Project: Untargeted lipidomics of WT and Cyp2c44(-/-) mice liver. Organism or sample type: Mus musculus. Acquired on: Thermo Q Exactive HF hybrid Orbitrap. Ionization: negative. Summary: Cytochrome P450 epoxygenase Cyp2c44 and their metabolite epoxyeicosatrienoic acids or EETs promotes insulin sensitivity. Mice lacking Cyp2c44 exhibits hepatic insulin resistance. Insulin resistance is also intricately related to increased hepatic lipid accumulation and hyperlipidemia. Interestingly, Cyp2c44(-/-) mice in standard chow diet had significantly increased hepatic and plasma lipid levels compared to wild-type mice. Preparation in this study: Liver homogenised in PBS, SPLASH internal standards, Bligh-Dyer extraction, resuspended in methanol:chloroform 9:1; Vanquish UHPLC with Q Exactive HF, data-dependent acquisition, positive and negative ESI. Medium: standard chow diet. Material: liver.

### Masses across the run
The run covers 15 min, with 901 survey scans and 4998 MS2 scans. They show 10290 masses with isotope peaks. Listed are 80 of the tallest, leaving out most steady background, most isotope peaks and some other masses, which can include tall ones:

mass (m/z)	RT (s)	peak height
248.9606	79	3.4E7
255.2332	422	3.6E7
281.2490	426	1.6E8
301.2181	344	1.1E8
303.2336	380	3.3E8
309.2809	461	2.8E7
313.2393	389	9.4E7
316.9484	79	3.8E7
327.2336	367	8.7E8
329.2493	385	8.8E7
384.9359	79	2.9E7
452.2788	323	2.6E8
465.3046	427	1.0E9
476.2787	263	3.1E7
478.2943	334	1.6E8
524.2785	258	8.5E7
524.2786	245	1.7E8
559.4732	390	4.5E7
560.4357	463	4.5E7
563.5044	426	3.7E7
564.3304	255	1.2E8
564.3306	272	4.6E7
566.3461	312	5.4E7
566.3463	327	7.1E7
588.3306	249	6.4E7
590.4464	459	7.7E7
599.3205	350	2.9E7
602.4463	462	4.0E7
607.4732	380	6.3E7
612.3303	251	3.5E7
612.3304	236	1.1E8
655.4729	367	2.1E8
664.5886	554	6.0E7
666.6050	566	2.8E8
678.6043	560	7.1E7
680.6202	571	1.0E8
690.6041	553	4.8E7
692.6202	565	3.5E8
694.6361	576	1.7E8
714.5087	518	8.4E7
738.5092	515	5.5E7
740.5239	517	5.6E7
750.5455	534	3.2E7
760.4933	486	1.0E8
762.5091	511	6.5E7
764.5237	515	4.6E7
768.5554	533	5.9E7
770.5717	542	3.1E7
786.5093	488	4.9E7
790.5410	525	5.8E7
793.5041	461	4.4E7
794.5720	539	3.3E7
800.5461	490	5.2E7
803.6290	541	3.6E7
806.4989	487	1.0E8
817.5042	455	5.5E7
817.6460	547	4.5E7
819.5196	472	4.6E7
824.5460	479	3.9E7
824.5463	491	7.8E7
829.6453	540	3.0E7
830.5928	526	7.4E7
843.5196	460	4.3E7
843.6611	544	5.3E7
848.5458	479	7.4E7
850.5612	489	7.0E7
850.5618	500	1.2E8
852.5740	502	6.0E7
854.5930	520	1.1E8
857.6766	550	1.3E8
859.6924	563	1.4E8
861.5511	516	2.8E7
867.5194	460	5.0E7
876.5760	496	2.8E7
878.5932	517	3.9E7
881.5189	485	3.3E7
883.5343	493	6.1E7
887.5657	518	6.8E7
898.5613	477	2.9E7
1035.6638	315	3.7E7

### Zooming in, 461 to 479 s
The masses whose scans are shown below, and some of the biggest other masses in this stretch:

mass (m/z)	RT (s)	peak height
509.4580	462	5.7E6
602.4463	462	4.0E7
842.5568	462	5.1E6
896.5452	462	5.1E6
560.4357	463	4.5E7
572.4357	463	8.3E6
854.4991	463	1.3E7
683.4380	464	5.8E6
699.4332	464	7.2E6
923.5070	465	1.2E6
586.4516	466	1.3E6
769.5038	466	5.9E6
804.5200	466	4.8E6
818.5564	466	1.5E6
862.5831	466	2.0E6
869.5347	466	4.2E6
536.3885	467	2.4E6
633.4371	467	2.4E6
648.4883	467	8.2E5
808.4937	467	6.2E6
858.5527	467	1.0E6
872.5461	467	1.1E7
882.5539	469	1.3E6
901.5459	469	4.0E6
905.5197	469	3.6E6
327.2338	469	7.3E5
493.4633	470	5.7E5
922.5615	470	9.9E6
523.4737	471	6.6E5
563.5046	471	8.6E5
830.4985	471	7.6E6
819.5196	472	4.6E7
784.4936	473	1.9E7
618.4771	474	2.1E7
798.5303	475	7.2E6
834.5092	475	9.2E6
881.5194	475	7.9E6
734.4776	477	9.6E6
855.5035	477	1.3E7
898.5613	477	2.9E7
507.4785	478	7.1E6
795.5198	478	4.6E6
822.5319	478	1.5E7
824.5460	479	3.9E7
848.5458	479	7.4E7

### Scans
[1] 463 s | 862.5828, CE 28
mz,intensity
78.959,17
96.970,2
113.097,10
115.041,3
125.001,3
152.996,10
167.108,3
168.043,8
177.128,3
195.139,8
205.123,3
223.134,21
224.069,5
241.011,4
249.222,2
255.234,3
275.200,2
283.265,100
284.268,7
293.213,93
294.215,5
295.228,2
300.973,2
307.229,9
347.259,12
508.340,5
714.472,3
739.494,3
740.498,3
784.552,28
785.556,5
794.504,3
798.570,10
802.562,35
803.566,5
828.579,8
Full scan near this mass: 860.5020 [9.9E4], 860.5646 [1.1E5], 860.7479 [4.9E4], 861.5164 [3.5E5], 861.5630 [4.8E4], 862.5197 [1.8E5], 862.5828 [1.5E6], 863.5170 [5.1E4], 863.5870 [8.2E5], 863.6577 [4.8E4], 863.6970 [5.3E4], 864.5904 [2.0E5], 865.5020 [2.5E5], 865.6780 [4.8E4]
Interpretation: C45H85NO12P-; most likely C44H84NO10P as [M+HCOO]-. No structure assigned. Estimated probability 0.98. Likely class: Glycerophospholipids.
Annotated peaks: 802.562 = C43H81NO10P- (C2H4O2 lost) | 784.552 = C43H79NO9P- (C2H6O3 lost) | 508.340 = C25H51NO7P- | 347.259 = C22H35O3- | 307.229 = C19H31O3- | 293.213 = C18H29O3- | 283.265 = C18H35O2- | 241.011 = C6H10O8P- | 224.069 = C7H15NO5P- | 223.134 = C13H19O3- | 195.139 = C12H19O2- | 168.043 = C4H11NO4P- | 152.996 = C3H6O5P- | 113.097 = C7H13O- | 78.959 = O3P-

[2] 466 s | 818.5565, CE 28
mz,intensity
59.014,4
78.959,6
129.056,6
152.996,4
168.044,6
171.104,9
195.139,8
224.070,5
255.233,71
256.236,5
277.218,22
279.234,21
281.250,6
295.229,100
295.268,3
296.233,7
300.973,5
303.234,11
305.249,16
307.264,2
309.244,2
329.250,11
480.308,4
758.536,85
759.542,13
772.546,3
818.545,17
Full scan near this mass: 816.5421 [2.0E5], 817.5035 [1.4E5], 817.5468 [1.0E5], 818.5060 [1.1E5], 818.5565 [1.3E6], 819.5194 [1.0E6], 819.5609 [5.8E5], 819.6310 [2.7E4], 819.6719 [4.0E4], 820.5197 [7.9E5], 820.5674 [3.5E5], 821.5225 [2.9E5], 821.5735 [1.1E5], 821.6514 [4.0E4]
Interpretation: Tentatively the lipid PC 34:2;O (C42H80NO9P, [M+HCOO]-). Estimated probability 0.68.
Annotated peaks: 758.536 = C41H77NO9P- (C2H4O2 lost) | 329.250 = C22H33O2- | 305.249 = C20H33O2- | 303.234 = C20H31O2- | 295.229 = C18H31O3- | 281.250 = C18H33O2- | 279.234 = C18H31O2- | 277.218 = C18H29O2- | 255.233 = C16H31O2- | 224.070 = C7H15NO5P- | 195.139 = C12H19O2- | 171.104 = C9H15O3- | 168.044 = C4H11NO4P- | 129.056 = C6H9O3- | 78.959 = O3P-

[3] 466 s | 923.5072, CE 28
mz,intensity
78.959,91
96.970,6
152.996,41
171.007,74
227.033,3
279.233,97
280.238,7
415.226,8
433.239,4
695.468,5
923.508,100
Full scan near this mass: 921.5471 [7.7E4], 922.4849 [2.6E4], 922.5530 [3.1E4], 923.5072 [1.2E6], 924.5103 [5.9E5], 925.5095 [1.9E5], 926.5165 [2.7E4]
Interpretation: C45H81O15P2-; most likely C45H82O15P2 as [M-H]-. No structure assigned. Estimated probability 0.87.
Annotated peaks: 923.508 = C45H81O15P2- precursor | 695.468 = C39H68O8P- | 433.239 = C28H33O4- | 415.226 = C21H36O6P- | 279.233 = C18H31O2- | 171.007 = C3H8O6P- | 152.996 = C3H6O5P- | 96.970 = H2O4P- | 78.959 = O3P-
Possible structures for C45H82O15P2 [M-H]- (probability): CCCCCC=CCC=CCCCCCCCC(=O)OCC(COP(=O)(O)OCC(O)COP(=O)(O)OCC(O)CO)OC(=O)CCCCCCCC=CCC=CCCCCC (in silico) 20% | CCCCCC=CCC=CCCCCCCCC(=O)OCC(O)COP(=O)(O)OCC(O)COP(=O)(O)OCC(O)COC(=O)CCCCCCCC=CCC=CCCCCC 9% | other 71%

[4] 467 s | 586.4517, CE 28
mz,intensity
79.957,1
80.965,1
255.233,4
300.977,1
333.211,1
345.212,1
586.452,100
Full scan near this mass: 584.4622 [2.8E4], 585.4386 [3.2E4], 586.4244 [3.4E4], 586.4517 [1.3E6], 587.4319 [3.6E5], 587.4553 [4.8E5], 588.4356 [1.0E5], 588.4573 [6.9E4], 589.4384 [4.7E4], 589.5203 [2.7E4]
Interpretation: Tentatively CCCCCCC=CCCCCCCCC(=O)NC(CS(=O)(=O)O)C(O)CCCCCCCCCCCCCC or a related isomer (C33H65NO5S, [M-H]-). Estimated probability 0.69. Likely class: Fatty Acyls. A better scan would help confirm this.
Annotated peaks: 586.452 = C33H64NO5S- precursor | 345.212 = C18H33O4S- | 333.211 = C17H33O4S- | 255.233 = C16H31O2- | 80.965 = HO3S-

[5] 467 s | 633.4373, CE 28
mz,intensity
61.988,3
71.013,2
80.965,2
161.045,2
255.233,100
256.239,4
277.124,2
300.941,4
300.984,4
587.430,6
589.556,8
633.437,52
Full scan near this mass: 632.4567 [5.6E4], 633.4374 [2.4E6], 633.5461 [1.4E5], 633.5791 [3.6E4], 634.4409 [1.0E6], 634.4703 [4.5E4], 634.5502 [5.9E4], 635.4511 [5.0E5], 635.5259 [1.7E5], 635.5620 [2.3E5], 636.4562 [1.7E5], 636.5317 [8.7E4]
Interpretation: Tentative composition C37H61O8-. Estimated probability 0.83.
Annotated peaks: 633.437 = C37H61O8- precursor | 255.233 = C16H31O2-

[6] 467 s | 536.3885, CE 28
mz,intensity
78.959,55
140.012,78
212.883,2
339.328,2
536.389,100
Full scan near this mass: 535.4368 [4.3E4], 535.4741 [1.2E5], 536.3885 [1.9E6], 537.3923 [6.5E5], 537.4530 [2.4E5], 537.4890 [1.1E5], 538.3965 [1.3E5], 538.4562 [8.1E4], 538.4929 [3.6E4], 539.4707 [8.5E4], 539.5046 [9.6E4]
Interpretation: Formula candidates: C31H55NO4P- 0.86. Top candidate: [M-H]- of C31H56NO4P. Assuming C31H55NO4P-: assigned product ions: 140.012 C2H7NO4P-, 78.959 O3P-.

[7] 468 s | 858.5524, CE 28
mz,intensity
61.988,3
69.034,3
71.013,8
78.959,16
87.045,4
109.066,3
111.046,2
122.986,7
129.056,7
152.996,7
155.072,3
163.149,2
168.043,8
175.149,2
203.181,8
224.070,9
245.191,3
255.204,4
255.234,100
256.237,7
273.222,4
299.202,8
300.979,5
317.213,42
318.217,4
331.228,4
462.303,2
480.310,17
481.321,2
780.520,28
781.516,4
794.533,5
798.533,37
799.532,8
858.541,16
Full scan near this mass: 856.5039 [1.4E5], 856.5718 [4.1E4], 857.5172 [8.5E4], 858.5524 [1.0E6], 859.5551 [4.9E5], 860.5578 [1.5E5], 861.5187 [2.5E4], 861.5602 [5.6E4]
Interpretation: Probably PC 36:4;O2, C44H80NO10P, as [M+HCOO]-. Estimated probability 0.77.
Annotated peaks: 798.533 = C43H77NO10P- (C2H4O2 lost) | 780.520 = C43H75NO9P- (C2H6O3 lost) | 480.310 = C23H47NO7P- | 331.228 = C21H31O3- | 317.213 = C20H29O3- | 299.202 = C20H27O2- | 273.222 = C19H29O- | 255.234 = C16H31O2- | 224.070 = C7H15NO5P- | 203.181 = C15H23- | 168.043 = C4H11NO4P- | 152.996 = C3H6O5P- | 129.056 = C6H9O3- | 122.986 = C2H4O4P- | 78.959 = O3P- | 71.013 = C3H3O2-

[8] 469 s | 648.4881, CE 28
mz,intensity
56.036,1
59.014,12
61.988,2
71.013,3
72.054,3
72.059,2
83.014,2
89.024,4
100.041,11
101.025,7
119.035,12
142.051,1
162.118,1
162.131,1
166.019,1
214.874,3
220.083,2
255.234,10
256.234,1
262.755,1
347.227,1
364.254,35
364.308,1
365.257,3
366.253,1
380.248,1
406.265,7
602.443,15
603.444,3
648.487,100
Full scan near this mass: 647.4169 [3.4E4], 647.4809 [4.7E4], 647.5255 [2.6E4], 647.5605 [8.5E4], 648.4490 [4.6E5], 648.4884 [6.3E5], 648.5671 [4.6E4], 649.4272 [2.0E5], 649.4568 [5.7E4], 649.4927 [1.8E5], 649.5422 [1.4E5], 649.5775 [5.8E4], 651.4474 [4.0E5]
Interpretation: By mass alone: 119.035 C4H7O4-, 101.025 C4H5O3-, 100.041 C4H6NO2-, 89.024 C3H5O3-, 59.014 C2H3O2-.

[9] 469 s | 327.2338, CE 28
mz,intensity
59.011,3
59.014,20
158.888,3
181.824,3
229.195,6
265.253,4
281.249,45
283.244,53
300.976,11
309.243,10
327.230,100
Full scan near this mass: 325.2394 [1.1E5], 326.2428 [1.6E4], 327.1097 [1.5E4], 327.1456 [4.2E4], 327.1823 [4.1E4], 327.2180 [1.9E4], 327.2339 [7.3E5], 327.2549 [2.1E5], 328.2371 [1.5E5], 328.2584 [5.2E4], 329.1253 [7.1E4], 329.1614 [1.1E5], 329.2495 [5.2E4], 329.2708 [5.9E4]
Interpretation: Neutral losses: CO2 to 283.244. By mass alone: 59.014 C2H3O2-.

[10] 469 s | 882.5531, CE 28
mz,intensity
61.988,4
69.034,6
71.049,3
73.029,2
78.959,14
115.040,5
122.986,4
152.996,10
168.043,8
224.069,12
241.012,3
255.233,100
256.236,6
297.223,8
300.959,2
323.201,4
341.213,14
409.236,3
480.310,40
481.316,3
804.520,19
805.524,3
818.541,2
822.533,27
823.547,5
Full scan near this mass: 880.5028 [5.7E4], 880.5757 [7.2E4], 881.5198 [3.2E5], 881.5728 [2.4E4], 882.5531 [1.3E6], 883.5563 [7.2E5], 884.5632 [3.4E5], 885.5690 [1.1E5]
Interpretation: C47H81NO12P-; most likely C46H80NO10P as [M+HCOO]-. No structure assigned. Estimated probability 0.93.
Annotated peaks: 822.533 = C45H77NO10P- (C2H4O2 lost) | 804.520 = C45H75NO9P- (C2H6O3 lost) | 480.310 = C23H47NO7P- | 341.213 = C22H29O3- | 323.201 = C22H27O2- | 297.223 = C21H29O- | 255.233 = C16H31O2- | 224.069 = C7H15NO5P- | 168.043 = C4H11NO4P- | 152.996 = C3H6O5P- | 122.986 = C2H4O4P- | 115.040 = C5H7O3- | 78.959 = O3P- | 69.034 = C4H5O-

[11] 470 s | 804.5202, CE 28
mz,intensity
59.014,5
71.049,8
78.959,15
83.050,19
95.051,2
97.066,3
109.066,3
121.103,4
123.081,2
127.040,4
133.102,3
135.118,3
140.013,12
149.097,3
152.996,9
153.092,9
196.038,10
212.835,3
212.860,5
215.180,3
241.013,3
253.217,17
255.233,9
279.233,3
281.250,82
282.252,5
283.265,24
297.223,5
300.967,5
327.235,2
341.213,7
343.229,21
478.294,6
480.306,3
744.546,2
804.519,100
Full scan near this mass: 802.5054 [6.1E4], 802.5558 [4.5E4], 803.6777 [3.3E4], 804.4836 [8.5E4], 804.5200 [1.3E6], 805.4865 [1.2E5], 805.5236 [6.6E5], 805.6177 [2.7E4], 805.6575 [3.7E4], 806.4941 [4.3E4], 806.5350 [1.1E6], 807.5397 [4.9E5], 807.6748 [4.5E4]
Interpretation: Probably PE 40:7;O, C45H76NO9P, as [M-H]-. Estimated probability 0.88.
Annotated peaks: 804.519 = C45H75NO9P- precursor | 478.294 = C23H45NO7P- | 343.229 = C22H31O3- | 341.213 = C22H29O3- | 297.223 = C21H29O- | 283.265 = C18H35O2- | 281.250 = C18H33O2- | 279.233 = C18H31O2- | 255.233 = C16H31O2- | 253.217 = C16H29O2- | 196.038 = C5H11NO5P- | 153.092 = C9H13O2- | 152.996 = C3H6O5P- | 140.013 = C2H7NO4P- | 133.102 = C10H13- | 127.040 = C6H7O3- | 121.103 = C9H13- | 83.050 = C5H7O- | 78.959 = O3P- | 71.049 = C4H7O- | 59.014 = C2H3O2-

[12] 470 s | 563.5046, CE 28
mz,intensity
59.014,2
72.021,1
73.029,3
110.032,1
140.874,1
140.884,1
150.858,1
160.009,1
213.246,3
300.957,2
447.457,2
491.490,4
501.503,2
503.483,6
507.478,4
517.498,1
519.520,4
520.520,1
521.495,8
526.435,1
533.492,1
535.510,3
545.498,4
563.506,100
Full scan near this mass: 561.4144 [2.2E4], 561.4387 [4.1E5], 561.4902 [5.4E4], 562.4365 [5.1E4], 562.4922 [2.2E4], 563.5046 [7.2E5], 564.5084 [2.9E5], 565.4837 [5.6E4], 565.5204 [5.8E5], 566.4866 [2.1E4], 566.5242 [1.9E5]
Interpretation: Composition C36H67O4-; not identified further. A better scan would help confirm this. Estimated probability 0.94.
Annotated peaks: 563.506 = C36H67O4- precursor | 535.510 = C35H67O3- (CO lost) | 521.495 = C34H65O3- (C2H2O lost) | 517.498 = C35H65O2- (CH2O2 lost) | 507.478 = C33H63O3- (C3H4O lost) | 503.483 = C34H63O2- (C2H4O2 lost) | 501.503 = C35H65O- (CH2O3 lost) | 447.457 = C31H59O- | 73.029 = C3H5O2- | 59.014 = C2H3O2-

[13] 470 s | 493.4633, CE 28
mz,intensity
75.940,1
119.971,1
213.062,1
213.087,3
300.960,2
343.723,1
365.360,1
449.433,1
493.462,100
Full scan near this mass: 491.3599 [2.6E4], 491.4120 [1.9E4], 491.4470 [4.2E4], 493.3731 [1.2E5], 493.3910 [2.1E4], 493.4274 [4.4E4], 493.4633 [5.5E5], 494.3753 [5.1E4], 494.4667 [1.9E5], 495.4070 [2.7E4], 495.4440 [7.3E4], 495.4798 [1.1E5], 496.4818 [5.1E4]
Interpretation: Tentative composition C32H61O3-. A better scan would help confirm this.

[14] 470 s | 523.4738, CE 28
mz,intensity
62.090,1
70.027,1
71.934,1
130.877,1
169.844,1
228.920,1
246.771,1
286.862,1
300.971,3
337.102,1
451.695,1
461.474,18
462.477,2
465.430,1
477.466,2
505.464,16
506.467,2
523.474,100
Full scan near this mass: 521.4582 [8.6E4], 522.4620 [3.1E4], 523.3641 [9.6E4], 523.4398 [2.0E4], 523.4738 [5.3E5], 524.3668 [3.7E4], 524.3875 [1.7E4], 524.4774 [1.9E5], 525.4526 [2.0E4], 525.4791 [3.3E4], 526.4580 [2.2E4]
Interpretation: Neutral losses: H2O to 505.464. Formula candidates: C33H63O4- 0.99. Assuming C33H63O4-: fragment formulas: 505.464 C33H61O3-, 461.474 C32H61O-.

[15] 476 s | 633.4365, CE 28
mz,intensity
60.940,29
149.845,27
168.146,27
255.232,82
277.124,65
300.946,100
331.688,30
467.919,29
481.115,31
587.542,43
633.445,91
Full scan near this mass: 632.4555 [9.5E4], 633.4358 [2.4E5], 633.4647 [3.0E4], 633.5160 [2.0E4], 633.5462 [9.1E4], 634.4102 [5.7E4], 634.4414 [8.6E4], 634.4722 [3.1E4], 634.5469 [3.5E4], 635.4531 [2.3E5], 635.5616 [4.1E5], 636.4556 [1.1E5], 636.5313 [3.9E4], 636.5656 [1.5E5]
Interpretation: Tentative composition C37H61O8-. A better scan would help confirm this.

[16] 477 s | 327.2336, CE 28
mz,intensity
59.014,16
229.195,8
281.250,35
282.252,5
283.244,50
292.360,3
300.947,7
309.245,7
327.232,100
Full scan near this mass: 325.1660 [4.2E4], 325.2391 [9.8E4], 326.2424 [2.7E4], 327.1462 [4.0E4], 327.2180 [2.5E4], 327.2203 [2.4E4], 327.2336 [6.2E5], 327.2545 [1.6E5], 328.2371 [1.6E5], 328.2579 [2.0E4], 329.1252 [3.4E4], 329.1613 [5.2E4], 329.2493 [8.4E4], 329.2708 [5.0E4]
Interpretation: Neutral losses: CO2 to 283.244. By mass alone: 59.014 C2H3O2-.

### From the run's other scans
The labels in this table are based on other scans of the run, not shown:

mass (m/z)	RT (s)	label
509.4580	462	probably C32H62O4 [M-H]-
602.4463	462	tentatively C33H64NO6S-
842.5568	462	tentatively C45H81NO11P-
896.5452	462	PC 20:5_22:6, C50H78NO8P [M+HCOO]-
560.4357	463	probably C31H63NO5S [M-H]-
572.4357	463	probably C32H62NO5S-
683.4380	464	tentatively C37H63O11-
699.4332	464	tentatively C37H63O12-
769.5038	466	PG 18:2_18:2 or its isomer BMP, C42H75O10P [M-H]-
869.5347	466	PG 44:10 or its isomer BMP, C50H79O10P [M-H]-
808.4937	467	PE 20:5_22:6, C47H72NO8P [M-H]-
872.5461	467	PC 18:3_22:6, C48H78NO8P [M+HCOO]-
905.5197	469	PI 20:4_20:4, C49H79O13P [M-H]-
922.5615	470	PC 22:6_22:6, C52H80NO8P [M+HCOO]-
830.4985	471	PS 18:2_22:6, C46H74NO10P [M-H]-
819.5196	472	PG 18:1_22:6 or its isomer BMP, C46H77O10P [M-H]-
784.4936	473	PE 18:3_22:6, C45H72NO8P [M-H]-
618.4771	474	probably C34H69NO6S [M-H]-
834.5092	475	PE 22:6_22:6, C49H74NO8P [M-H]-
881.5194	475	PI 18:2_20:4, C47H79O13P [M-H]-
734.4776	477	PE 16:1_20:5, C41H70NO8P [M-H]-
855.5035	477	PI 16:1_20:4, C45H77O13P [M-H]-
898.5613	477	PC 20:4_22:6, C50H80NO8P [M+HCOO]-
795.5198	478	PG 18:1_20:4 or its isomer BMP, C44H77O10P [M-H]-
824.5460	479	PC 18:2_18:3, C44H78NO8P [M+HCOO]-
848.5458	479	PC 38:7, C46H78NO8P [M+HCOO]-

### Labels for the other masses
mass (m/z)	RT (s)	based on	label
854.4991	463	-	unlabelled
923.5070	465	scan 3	probably C45H82O15P2 [M-H]-
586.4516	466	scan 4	tentatively CCCCCCC=CCCCCCCCC(=O)NC(CS(=O)(=O)O)C(O)CCCCCCCCCCCCCC or an isomer, C33H65NO5S [M-H]-
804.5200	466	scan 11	likely PE 40:7;O, C45H76NO9P [M-H]-
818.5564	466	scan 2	tentatively PC 34:2;O, C42H80NO9P [M+HCOO]-
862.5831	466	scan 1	probably C44H84NO10P [M+HCOO]-
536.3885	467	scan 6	unlabelled
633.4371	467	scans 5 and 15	tentatively C37H61O8-
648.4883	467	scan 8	unlabelled
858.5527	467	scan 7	likely PC 36:4;O2, C44H80NO10P [M+HCOO]-
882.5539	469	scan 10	probably C46H80NO10P [M+HCOO]-
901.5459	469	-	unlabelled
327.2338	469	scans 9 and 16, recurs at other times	unlabelled (perhaps background, or a peak's tail)
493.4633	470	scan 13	tentatively C32H61O3-
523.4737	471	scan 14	unlabelled
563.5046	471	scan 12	probably C36H67O4-
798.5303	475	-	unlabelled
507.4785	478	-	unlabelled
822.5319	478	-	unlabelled